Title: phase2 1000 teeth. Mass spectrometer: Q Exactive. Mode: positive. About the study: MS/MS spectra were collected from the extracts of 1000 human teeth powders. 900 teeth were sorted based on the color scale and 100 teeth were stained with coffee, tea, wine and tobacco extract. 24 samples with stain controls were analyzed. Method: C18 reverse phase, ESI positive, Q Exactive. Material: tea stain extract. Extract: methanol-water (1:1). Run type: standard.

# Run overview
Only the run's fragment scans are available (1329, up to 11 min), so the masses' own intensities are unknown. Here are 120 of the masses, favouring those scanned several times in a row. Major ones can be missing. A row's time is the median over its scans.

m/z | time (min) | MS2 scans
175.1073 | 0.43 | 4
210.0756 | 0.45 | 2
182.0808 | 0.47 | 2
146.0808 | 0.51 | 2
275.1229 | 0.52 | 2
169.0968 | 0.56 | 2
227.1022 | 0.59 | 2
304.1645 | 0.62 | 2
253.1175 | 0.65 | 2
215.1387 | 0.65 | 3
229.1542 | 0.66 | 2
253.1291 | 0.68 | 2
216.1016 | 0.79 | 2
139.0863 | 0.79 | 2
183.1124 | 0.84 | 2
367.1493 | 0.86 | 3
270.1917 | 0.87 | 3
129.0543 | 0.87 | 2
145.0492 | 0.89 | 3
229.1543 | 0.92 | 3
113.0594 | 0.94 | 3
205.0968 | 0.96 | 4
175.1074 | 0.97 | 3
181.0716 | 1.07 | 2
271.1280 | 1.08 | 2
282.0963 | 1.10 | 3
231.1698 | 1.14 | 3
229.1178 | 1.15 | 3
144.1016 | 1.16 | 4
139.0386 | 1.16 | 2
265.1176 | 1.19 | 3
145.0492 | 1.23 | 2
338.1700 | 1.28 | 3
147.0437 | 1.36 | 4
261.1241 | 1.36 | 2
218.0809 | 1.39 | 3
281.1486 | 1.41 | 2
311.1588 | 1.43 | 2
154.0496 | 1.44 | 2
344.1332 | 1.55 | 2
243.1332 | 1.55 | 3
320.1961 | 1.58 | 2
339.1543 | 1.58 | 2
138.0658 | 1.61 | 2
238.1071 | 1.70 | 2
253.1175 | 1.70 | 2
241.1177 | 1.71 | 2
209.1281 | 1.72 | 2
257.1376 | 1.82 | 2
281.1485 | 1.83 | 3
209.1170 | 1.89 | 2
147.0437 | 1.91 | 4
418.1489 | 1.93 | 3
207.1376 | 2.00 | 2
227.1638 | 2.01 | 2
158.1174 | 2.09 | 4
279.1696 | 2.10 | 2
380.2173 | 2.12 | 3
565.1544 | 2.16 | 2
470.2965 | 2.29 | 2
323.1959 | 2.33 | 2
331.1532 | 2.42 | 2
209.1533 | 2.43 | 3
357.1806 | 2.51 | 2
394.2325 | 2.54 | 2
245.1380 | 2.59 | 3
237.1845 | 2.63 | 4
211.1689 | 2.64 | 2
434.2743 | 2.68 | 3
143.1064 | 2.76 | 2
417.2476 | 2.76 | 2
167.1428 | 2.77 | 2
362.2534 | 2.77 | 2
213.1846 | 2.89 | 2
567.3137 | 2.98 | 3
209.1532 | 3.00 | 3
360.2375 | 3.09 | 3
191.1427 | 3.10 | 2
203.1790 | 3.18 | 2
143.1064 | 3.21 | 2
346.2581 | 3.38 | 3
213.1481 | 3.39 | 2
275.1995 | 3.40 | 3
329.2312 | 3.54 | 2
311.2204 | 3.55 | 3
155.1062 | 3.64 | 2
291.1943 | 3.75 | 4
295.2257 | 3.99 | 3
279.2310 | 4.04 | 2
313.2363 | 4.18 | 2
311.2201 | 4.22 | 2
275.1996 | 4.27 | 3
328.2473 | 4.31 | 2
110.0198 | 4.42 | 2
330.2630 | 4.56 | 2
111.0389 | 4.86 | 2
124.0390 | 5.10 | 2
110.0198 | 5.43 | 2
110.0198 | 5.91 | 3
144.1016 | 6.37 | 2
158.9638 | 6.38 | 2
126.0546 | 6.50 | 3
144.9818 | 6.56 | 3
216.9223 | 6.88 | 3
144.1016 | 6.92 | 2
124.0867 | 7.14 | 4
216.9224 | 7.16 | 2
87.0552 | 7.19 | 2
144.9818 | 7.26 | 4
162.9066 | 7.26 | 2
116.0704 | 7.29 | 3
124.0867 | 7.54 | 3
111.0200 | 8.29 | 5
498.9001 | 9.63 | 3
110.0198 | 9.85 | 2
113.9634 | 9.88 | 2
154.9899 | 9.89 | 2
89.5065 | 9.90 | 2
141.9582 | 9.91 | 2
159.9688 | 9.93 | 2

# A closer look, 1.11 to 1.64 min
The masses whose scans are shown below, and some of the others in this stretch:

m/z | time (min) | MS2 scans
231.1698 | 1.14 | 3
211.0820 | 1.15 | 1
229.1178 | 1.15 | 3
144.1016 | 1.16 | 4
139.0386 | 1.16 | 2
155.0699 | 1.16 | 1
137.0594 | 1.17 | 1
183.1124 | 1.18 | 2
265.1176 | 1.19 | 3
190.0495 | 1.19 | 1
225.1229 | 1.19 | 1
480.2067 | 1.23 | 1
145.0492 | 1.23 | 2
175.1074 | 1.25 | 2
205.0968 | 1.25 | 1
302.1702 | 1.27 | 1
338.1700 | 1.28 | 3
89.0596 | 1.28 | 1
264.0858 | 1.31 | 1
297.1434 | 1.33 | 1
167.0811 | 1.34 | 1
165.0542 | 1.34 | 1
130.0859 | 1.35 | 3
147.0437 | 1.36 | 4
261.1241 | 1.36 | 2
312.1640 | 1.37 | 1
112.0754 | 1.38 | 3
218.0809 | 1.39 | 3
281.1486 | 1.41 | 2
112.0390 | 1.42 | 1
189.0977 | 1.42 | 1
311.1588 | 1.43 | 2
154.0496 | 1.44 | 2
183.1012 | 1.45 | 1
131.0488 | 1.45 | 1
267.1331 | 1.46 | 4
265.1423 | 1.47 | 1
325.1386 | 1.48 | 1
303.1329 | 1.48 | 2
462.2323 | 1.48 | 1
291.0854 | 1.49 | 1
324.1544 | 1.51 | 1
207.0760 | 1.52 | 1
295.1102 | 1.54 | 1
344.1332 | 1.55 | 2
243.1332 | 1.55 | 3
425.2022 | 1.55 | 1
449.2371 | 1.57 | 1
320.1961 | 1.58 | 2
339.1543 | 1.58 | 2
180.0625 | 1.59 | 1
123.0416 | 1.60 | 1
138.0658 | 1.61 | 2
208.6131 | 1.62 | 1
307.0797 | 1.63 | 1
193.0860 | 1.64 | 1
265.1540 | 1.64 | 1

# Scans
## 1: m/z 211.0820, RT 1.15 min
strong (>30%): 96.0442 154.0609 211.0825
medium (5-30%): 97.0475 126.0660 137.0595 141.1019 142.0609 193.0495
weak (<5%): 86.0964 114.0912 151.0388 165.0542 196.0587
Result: Tentatively 1,3,7-trimethyluric acid, Cn1c(=O)c2c(nc(O)n2C)n(C)c1=O (C8H10N4O3, [M+H]+).
Structure candidates for C8H10N4O3 [M+H]+, most likely first: 1,3,7-trimethyluric acid, Cn1c(=O)c2c(nc(O)n2C)n(C)c1=O (0.58) | 1,3,9-trimethyluric acid, Cn1c(=O)c2[nH]c(=O)n(C)c2n(C)c1=O (0.22) | 1,7,9-trimethyl-3H-purine-2,6,8-trione, Cn1c(=O)[nH]c2c(c1=O)n(C)c(=O)n2C (0.09) | something else (0.11)
Annotated peaks: m/z 211.0825 C8H11N4O3+ (precursor) | m/z 196.0587 C7H8N4O3+• | m/z 154.0609 C6H8N3O2+ | m/z 142.0609 C5H8N3O2+ | m/z 126.0660 C5H8N3O+ | m/z 96.0442 C5H6NO+

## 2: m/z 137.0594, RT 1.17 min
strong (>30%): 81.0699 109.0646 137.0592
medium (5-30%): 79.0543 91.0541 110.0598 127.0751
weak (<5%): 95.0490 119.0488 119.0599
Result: The ion is C8H9O2+.
Annotated peaks: m/z 137.0592 C8H9O2+ (precursor) | m/z 109.0646 C7H9O+ | m/z 91.0541 C7H7+ | m/z 81.0699 C6H9+ | m/z 79.0543 C6H7+

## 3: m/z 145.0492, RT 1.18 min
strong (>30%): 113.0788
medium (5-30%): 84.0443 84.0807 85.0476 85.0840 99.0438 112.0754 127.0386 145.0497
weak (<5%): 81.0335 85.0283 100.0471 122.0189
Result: Precursor loses CH2O2 to 99.0438. Small ions: 127.0386 C6H7O3+, 99.0438 C5H7O2+, 84.0443 C4H6NO+.

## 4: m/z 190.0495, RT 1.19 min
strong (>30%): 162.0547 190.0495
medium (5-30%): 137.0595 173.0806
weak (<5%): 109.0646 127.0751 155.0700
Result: Tentatively Kynurenic acid, O=C(O)c1cc(=O)c2ccccc2[nH]1 (C10H7NO3, [M+H]+).
Structure candidates for C10H7NO3 [M+H]+, most likely first: Kynurenic acid, O=C(O)c1cc(=O)c2ccccc2[nH]1 (0.63) | 8-hydroxy-2-quinolinecarboxylic acid, O=C(O)c1ccc2cccc(O)c2n1 (0.06) | something else (0.31)
Annotated peaks: m/z 190.0495 C10H8NO3+ (precursor) | m/z 162.0547 C9H8NO2+

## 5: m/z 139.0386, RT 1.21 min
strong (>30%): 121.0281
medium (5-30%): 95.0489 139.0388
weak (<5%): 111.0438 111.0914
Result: The ion is C7H7O3+.
Annotated peaks: m/z 139.0388 C7H7O3+ (precursor) | m/z 121.0281 C7H5O2+ | m/z 95.0489 C6H7O+

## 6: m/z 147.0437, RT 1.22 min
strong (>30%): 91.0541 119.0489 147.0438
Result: The ion is C9H7O2+.
Annotated peaks: m/z 147.0438 C9H7O2+ (precursor) | m/z 119.0489 C8H7O+ | m/z 91.0541 C7H7+

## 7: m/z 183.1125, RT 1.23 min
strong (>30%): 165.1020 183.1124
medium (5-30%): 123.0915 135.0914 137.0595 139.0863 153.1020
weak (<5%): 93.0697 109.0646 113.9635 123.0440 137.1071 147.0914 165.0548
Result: The ion is C9H15N2O2+.
Annotated peaks: m/z 183.1124 C9H15N2O2+ (precursor) | m/z 165.1020 C9H13N2O+ | m/z 153.1020 C8H13N2O+ | m/z 147.0914 C9H11N2+ | m/z 139.0863 C7H11N2O+ | m/z 137.1071 C8H13N2+ | m/z 137.0595 C8H9O2+ | m/z 135.0914 C8H11N2+ | m/z 123.0915 C7H11N2+

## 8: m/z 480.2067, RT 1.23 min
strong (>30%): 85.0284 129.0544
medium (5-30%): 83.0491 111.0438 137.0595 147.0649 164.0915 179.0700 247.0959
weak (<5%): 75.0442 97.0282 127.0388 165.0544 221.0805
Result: Tentative: Verbasoside (C20H30O12, [M+NH4]+), CC1OC(OC2C(O)C(CO)OC(OCCc3ccc(O)c(O)c3)C2O)C(O)C(O)C1O, or a close isomer. Class: Organooxygen compounds.
Annotated peaks: m/z 247.0959 C14H15O4+ | m/z 221.0805 C12H13O4+ | m/z 179.0700 C10H11O3+ | m/z 147.0649 C6H11O4+ | m/z 137.0595 C8H9O2+ | m/z 129.0544 C6H9O3+ | m/z 127.0388 C6H7O3+ | m/z 111.0438 C6H7O2+ | m/z 97.0282 C5H5O2+ | m/z 85.0284 C4H5O2+ | m/z 83.0491 C5H7O+ | m/z 75.0442 C3H7O2+

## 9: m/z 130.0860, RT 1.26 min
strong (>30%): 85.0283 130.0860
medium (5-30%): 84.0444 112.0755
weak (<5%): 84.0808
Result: C6H12NO2+; most likely C6H11NO2 as [M+H]+. No structure assigned.
Annotated peaks: m/z 130.0860 C6H12NO2+ (precursor) | m/z 112.0755 C6H10NO+ | m/z 85.0283 C4H5O2+ | m/z 84.0808 C5H10N+ | m/z 84.0444 C4H6NO+

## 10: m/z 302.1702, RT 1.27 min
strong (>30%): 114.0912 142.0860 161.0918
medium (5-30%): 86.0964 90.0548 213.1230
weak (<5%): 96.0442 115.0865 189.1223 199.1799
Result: C13H24N3O5+; most likely C13H23N3O5 as [M+H]+. No structure assigned.
Annotated peaks: m/z 213.1230 C10H17N2O3+ | m/z 199.1799 C11H23N2O+ | m/z 161.0918 C6H13N2O3+ | m/z 142.0860 C7H12NO2+ | m/z 114.0912 C6H12NO+ | m/z 90.0548 C3H8NO2+ | m/z 86.0964 C5H12N+

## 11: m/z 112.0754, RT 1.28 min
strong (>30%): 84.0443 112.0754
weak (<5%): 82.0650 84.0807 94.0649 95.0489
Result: The ion is C6H10NO+.
Annotated peaks: m/z 112.0754 C6H10NO+ (precursor) | m/z 94.0649 C6H8N+ | m/z 84.0807 C5H10N+ | m/z 84.0443 C4H6NO+

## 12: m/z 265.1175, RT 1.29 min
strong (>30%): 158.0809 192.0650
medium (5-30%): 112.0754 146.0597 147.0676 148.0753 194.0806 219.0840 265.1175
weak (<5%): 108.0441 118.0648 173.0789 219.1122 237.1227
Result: The ion is C13H17N2O4+.
Annotated peaks: m/z 265.1175 C13H17N2O4+ (precursor) | m/z 219.1122 C12H15N2O2+ | m/z 194.0806 C10H12NO3+ | m/z 192.0650 C10H10NO3+ | m/z 158.0809 C7H12NO3+ | m/z 148.0753 C9H10NO+ | m/z 146.0597 C9H8NO+ | m/z 112.0754 C6H10NO+

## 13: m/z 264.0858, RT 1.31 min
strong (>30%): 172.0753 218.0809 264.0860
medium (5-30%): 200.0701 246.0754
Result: Tentatively O=C(O)CCC(C(=O)O)N1Cc2ccccc2C1=O (C13H13NO5, [M+H]+). Class: Carboxylic acids and derivatives.
Structure candidates for C13H13NO5 [M+H]+, most likely first: O=C(O)CCC(C(=O)O)N1Cc2ccccc2C1=O (0.56) | something else (0.44)
Annotated peaks: m/z 264.0860 C13H14NO5+ (precursor) | m/z 246.0754 C13H12NO4+ | m/z 218.0809 C12H12NO3+ | m/z 200.0701 C12H10NO2+ | m/z 172.0753 C11H10NO+

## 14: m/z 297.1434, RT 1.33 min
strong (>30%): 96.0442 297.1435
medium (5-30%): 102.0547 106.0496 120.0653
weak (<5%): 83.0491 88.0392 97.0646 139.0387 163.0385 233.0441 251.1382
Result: Ion formula probably C14H21N2O5+.
Annotated peaks: m/z 297.1435 C14H21N2O5+ (precursor) | m/z 139.0387 C7H7O3+ | m/z 120.0653 C4H10NO3+ | m/z 106.0496 C3H8NO3+ | m/z 102.0547 C4H8NO2+ | m/z 96.0442 C5H6NO+ | m/z 88.0392 C3H6NO2+

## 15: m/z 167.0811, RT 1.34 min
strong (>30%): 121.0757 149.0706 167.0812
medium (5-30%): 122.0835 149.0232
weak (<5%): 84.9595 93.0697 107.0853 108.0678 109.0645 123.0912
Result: C8H11N2O2+; most likely C8H10N2O2 as [M+H]+. No structure assigned.
Annotated peaks: m/z 167.0812 C8H11N2O2+ (precursor) | m/z 149.0706 C8H9N2O+ | m/z 122.0835 C7H10N2+• | m/z 121.0757 C7H9N2+

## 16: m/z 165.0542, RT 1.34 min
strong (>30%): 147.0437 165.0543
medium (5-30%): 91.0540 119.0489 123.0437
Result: The ion is C9H9O3+.
Annotated peaks: m/z 165.0543 C9H9O3+ (precursor) | m/z 147.0437 C9H7O2+ | m/z 123.0437 C7H7O2+ | m/z 119.0489 C8H7O+ | m/z 91.0540 C7H7+

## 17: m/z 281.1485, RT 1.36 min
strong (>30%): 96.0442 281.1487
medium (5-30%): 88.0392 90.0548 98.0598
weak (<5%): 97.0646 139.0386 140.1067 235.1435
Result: Ion formula probably C14H21N2O4+.
Annotated peaks: m/z 281.1487 C14H21N2O4+ (precursor) | m/z 235.1435 C13H19N2O2+ | m/z 140.1067 C8H14NO+ | m/z 139.0386 C7H7O3+ | m/z 98.0598 C5H8NO+ | m/z 96.0442 C5H6NO+ | m/z 90.0548 C3H8NO2+ | m/z 88.0392 C3H6NO2+

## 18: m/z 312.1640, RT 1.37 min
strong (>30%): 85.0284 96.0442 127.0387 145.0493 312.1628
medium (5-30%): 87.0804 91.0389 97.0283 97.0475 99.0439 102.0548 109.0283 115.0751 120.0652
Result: Small ions: 127.0387 C6H7O3+, 120.0652 C4H10NO3+, 115.0751 C6H11O2+, 109.0283 C6H5O2+, 102.0548 C4H8NO2+, 99.0439 C5H7O2+, 97.0283 C5H5O2+, 96.0442 C5H6NO+, 91.0389 C3H7O3+, 87.0804 C5H11O+, 85.0284 C4H5O2+.

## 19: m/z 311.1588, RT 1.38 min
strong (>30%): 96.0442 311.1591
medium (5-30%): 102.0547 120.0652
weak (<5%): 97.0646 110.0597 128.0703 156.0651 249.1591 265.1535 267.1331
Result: Candidate ion formulas, none certain: C15H23N2O5+, score 0.88. If right, neutral C15H22N2O5, [M+H]+. Under C15H23N2O5+: peaks explained: 267.1331 C13H19N2O4+, 120.0652 C4H10NO3+, 102.0547 C4H8NO2+, 97.0646 C6H9O+, 96.0442 C5H6NO+.

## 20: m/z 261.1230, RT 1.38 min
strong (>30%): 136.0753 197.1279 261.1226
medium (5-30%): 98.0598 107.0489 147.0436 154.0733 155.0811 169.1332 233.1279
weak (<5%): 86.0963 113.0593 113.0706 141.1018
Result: [M+H]+ of C14H16N2O3: cyclo(tyrosyl-prolyl), O=C1NC(Cc2ccc(O)cc2)C(=O)N2CCCC12, or an isomer much like it. Class: Carboxylic acids and derivatives.
Annotated peaks: m/z 261.1226 C14H17N2O3+ (precursor) | m/z 233.1279 C13H17N2O2+ | m/z 155.0811 C7H11N2O2+ | m/z 147.0436 C9H7O2+ | m/z 141.1018 C7H13N2O+ | m/z 136.0753 C8H10NO+ | m/z 113.0706 C5H9N2O+ | m/z 113.0593 C6H9O2+ | m/z 107.0489 C7H7O+ | m/z 98.0598 C5H8NO+ | m/z 86.0963 C5H12N+

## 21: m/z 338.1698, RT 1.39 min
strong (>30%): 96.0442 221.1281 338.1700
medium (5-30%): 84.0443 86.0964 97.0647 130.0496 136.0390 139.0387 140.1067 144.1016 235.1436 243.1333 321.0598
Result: C16H24N3O5+ fits the precursor's mass; [M+H]+ of C16H23N3O5. Structure not assigned.
Annotated peaks: m/z 338.1700 C16H24N3O5+ (precursor) | m/z 243.1333 C11H19N2O4+ | m/z 235.1436 C13H19N2O2+ | m/z 221.1281 C12H17N2O2+ | m/z 144.1016 C7H14NO2+ | m/z 140.1067 C8H14NO+ | m/z 139.0387 C7H7O3+ | m/z 136.0390 C7H6NO2+ | m/z 130.0496 C5H8NO3+ | m/z 97.0647 C6H9O+ | m/z 96.0442 C5H6NO+ | m/z 86.0964 C5H12N+ | m/z 84.0443 C4H6NO+

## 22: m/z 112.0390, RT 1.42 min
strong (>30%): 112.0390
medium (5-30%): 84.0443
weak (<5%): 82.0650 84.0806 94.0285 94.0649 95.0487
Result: C5H6NO2+; most likely C5H5NO2 as [M+H]+. No structure assigned.
Structure candidates for C5H5NO2 [M+H]+, most likely first: 2,3-Dihydroxypyridine, Oc1cccnc1O (0.08) | 2,5-Dihydroxypyridine, Oc1ccc(O)nc1 (0.08) | 3,4-dihydroxypyridine, Oc1ccncc1O (0.06) | 5-imino-4-methylfuran-2-one, CC1=CC(=O)OC1=N (0.05) | something else (0.73)
Annotated peaks: m/z 112.0390 C5H6NO2+ (precursor) | m/z 94.0285 C5H4NO+ | m/z 84.0443 C4H6NO+

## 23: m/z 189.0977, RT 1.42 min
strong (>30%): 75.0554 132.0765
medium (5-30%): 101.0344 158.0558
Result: C6H13N4O3+; most likely C6H12N4O3 as [M+H]+. No structure assigned.
Structure candidates for C6H12N4O3 [M+H]+, most likely first: CNC(=O)N=C(NC(=O)NC)OC (in silico) (0.08) | 1,3-dimethyl-1-(methylcarbamoylcarbamoyl)urea, CNC(=O)NC(=O)N(C)C(=O)NC (0.03) | CNC(=O)N(C(=O)NC)C(=O)NC (in silico) (0.03) | something else (0.86)
Annotated peaks: m/z 158.0558 C5H8N3O3+ | m/z 132.0765 C4H10N3O2+ | m/z 101.0344 C3H5N2O2+ | m/z 75.0554 C2H7N2O+

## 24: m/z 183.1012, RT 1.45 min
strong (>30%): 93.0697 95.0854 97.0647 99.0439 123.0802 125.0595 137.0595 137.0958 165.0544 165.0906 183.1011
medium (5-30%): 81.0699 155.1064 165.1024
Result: The ion is C10H15O3+.
Annotated peaks: m/z 183.1011 C10H15O3+ (precursor) | m/z 165.0906 C10H13O2+ | m/z 155.1064 C9H15O2+ | m/z 137.0958 C9H13O+ | m/z 137.0595 C8H9O2+ | m/z 125.0595 C7H9O2+ | m/z 123.0802 C8H11O+ | m/z 99.0439 C5H7O2+ | m/z 97.0647 C6H9O+ | m/z 95.0854 C7H11+ | m/z 93.0697 C7H9+ | m/z 81.0699 C6H9+

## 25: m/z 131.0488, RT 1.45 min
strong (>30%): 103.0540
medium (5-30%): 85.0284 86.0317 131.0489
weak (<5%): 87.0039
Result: The ion is C9H7O+. This ion alone may not settle the call.
Annotated peaks: m/z 131.0489 C9H7O+ (precursor) | m/z 103.0540 C8H7+

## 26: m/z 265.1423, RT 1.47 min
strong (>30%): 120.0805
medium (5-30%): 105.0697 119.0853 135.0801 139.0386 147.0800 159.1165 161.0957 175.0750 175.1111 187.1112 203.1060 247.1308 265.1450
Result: Precursor loses C6H10O4 to 119.0853. Small ions: 159.1165 C12H15+, 139.0386 C7H7O3+, 135.0801 C9H11O+, 120.0805 C8H10N+, 119.0853 C9H11+, 105.0697 C8H9+. Possible markers: 120.0805 (phenylalanine immonium).

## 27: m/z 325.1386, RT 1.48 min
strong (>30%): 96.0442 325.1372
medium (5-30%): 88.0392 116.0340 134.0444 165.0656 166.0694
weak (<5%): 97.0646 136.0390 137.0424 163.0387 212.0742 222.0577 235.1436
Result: The ion is C15H21N2O6+. Class: Carboxylic acids and derivatives.
Annotated peaks: m/z 325.1372 C15H21N2O6+ (precursor) | m/z 165.0656 C8H9N2O2+ | m/z 163.0387 C9H7O3+ | m/z 136.0390 C7H6NO2+ | m/z 134.0444 C4H8NO4+ | m/z 116.0340 C4H6NO3+ | m/z 96.0442 C5H6NO+ | m/z 88.0392 C3H6NO2+

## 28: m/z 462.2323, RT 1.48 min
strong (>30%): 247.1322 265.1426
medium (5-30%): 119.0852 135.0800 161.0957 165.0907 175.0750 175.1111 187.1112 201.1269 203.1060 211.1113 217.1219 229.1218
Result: C21H36NO10+; most likely C21H32O10 as [M+NH4]+. No structure assigned. Class: Prenol lipids.
Structure candidates for C21H32O10 [M+NH4]+, most likely first: dihydrophaseic acid 4-O-glucoside, CC(C=CC1(O)C2(C)COC1(C)CC(OC1OC(CO)C(O)C(O)C1O)C2)=CC(=O)O (0.27) | CC1C2(OC3OC(CO)C(O)C(O)C3O)CC34CC(=O)OC3(CC(O)C4C)C1(C)CO2 (0.05) | something else (0.68)
Annotated peaks: m/z 265.1426 C15H21O4+ | m/z 247.1322 C15H19O3+ | m/z 229.1218 C15H17O2+ | m/z 217.1219 C14H17O2+ | m/z 211.1113 C15H15O+ | m/z 203.1060 C13H15O2+ | m/z 201.1269 C14H17O+ | m/z 187.1112 C13H15O+ | m/z 175.1111 C12H15O+ | m/z 175.0750 C11H11O2+ | m/z 165.0907 C10H13O2+ | m/z 161.0957 C11H13O+ | m/z 135.0800 C9H11O+ | m/z 119.0852 C9H11+

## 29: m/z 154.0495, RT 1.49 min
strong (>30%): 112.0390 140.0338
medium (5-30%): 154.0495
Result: C7H8NO3+; most likely C7H7NO3 as [M+H]+. No structure assigned. Class: Pyridines and derivatives.
Structure candidates for C7H7NO3 [M+H]+, most likely first: methyl 3-hydroxypyridine-2-carboxylate, COC(=O)c1ncccc1O (0.09) | methyl 5-hydroxypyridine-2-carboxylate, COC(=O)c1ccc(O)cn1 (0.03) | something else (0.88)
Annotated peaks: m/z 154.0495 C7H8NO3+ (precursor) | m/z 140.0338 C6H6NO3+ | m/z 112.0390 C5H6NO2+

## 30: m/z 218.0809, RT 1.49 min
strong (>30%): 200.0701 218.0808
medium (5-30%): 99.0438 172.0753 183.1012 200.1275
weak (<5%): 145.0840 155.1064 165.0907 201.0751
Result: C12H12NO3+; most likely C12H11NO3 as [M+H]+. No structure assigned.
Annotated peaks: m/z 218.0808 C12H12NO3+ (precursor) | m/z 200.0701 C12H10NO2+ | m/z 172.0753 C11H10NO+ | m/z 99.0438 C5H7O2+

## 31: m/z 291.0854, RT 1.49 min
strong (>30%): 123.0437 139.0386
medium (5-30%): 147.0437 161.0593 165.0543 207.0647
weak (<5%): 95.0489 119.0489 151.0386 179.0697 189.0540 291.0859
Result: C15H14O6, seen as [M+H]+. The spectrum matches epicatechin, Oc1cc(O)c2c(c1)OC(c1ccc(O)c(O)c1)C(O)C2 (MSI level 2). The isomer 3`,4,4`,5,7-Pentahydroxyflavan (Oc1cc(O)c2c(c1)OC(c1ccc(O)c(O)c1)CC2O) fits about as well. Class: Phenylpropanoids and polyketides > Flavonoids.
Annotated peaks: m/z 291.0859 C15H15O6+ (precursor) | m/z 207.0647 C11H11O4+ | m/z 189.0540 C11H9O3+ | m/z 179.0697 C10H11O3+ | m/z 165.0543 C9H9O3+ | m/z 161.0593 C10H9O2+ | m/z 151.0386 C8H7O3+ | m/z 147.0437 C9H7O2+ | m/z 139.0386 C7H7O3+ | m/z 123.0437 C7H7O2+ | m/z 119.0489 C8H7O+ | m/z 95.0489 C6H7O+

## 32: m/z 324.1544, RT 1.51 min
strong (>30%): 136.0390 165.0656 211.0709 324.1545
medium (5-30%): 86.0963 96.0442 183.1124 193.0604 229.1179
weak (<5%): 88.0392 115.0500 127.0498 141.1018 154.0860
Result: C15H22N3O5+; most likely C15H22N3O5 as [M]+. No structure assigned. Class: Carboxylic acids and derivatives.
Structure candidates for C15H22N3O5 [M]+, most likely first: CC(C)CC(NC(=O)CNC(=O)C[n+]1cccc(O)c1)C(=O)O (in silico) (0.16) | something else (0.84)
Annotated peaks: m/z 324.1545 C15H22N3O5+ (precursor) | m/z 229.1179 C10H17N2O4+ | m/z 211.0709 C9H11N2O4+ | m/z 193.0604 C9H9N2O3+ | m/z 183.1124 C9H15N2O2+ | m/z 165.0656 C8H9N2O2+ | m/z 136.0390 C7H6NO2+ | m/z 96.0442 C5H6NO+ | m/z 86.0963 C5H12N+

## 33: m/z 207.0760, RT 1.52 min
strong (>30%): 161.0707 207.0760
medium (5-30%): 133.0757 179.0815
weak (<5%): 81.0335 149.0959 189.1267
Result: The ion is C10H11N2O3+.
Annotated peaks: m/z 207.0760 C10H11N2O3+ (precursor) | m/z 179.0815 C9H11N2O2+ | m/z 161.0707 C9H9N2O+ | m/z 133.0757 C8H9N2+

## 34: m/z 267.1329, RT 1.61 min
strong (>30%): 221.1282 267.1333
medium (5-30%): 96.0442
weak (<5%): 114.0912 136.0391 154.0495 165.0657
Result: C13H19N2O4+; most likely C13H18N2O4 as [M+H]+. No structure assigned. Class: Carboxylic acids and derivatives.
Structure candidates for C13H18N2O4 [M+H]+, most likely first: 4-methyl-2-[(2-pyridin-3-yloxyacetyl)amino]pentanoic acid, CC(C)CC(NC(=O)COc1cccnc1)C(=O)O (0.24) | something else (0.76)
Annotated peaks: m/z 267.1333 C13H19N2O4+ (precursor) | m/z 221.1282 C12H17N2O2+ | m/z 136.0391 C7H6NO2+ | m/z 114.0912 C6H12NO+ | m/z 96.0442 C5H6NO+

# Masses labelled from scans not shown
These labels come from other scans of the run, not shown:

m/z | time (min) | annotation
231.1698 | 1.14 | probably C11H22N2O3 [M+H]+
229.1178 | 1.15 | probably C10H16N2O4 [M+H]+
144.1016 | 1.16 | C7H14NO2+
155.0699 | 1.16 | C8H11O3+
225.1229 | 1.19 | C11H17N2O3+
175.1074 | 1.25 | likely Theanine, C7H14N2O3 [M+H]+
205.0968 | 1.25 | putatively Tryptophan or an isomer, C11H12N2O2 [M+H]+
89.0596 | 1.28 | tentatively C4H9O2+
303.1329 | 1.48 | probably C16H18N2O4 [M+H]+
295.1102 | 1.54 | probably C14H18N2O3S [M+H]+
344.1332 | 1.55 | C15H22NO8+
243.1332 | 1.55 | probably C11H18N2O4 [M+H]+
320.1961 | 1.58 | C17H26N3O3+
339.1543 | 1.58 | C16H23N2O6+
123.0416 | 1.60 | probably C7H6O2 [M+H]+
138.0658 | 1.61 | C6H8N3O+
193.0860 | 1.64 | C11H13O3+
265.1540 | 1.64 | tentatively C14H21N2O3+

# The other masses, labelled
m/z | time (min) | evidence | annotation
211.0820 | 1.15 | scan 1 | tentatively 1,3,7-trimethyluric acid, C8H10N4O3 [M+H]+
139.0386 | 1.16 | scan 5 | C7H7O3+
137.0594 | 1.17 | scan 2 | C8H9O2+
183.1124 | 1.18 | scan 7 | C9H15N2O2+
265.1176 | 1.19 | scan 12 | C13H17N2O4+
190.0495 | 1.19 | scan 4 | tentatively Kynurenic acid, C10H7NO3 [M+H]+
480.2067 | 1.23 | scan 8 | tentatively Verbasoside or an isomer, C20H30O12 [M+NH4]+
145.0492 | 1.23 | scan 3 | no label
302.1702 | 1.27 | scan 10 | probably C13H23N3O5 [M+H]+
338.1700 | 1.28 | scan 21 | probably C16H23N3O5 [M+H]+
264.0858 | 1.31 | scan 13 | tentatively O=C(O)CCC(C(=O)O)N1Cc2ccccc2C1=O, C13H13NO5 [M+H]+
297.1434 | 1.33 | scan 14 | tentatively C14H21N2O5+
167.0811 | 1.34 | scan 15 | probably C8H10N2O2 [M+H]+
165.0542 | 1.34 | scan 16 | C9H9O3+
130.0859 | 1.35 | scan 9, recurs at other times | probably C6H11NO2 [M+H]+ (perhaps background, or a peak's tail)
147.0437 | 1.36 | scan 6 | C9H7O2+
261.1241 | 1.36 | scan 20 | cyclo(tyrosyl-prolyl) or an isomer, C14H16N2O3 [M+H]+
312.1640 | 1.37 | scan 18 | no label
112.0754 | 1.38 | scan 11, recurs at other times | C6H10NO+ (perhaps background, or a peak's tail)
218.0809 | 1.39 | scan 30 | probably C12H11NO3 [M+H]+
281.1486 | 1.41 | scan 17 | tentatively C14H21N2O4+
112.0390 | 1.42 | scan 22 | probably C5H5NO2 [M+H]+
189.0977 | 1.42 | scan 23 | probably C6H12N4O3 [M+H]+
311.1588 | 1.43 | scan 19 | no label
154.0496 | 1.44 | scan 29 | probably C7H7NO3 [M+H]+
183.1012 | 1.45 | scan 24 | C10H15O3+
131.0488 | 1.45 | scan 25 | probably C9H7O+
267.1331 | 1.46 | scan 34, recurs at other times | probably C13H18N2O4 [M+H]+ (perhaps background, or a peak's tail)
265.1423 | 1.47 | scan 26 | no label
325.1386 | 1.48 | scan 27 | C15H21N2O6+
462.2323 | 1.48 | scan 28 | probably C21H32O10 [M+NH4]+
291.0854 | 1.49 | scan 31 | putatively epicatechin or an isomer, C15H14O6 [M+H]+
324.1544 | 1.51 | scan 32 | probably C15H22N3O5 [M]+
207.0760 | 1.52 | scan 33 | C10H11N2O3+
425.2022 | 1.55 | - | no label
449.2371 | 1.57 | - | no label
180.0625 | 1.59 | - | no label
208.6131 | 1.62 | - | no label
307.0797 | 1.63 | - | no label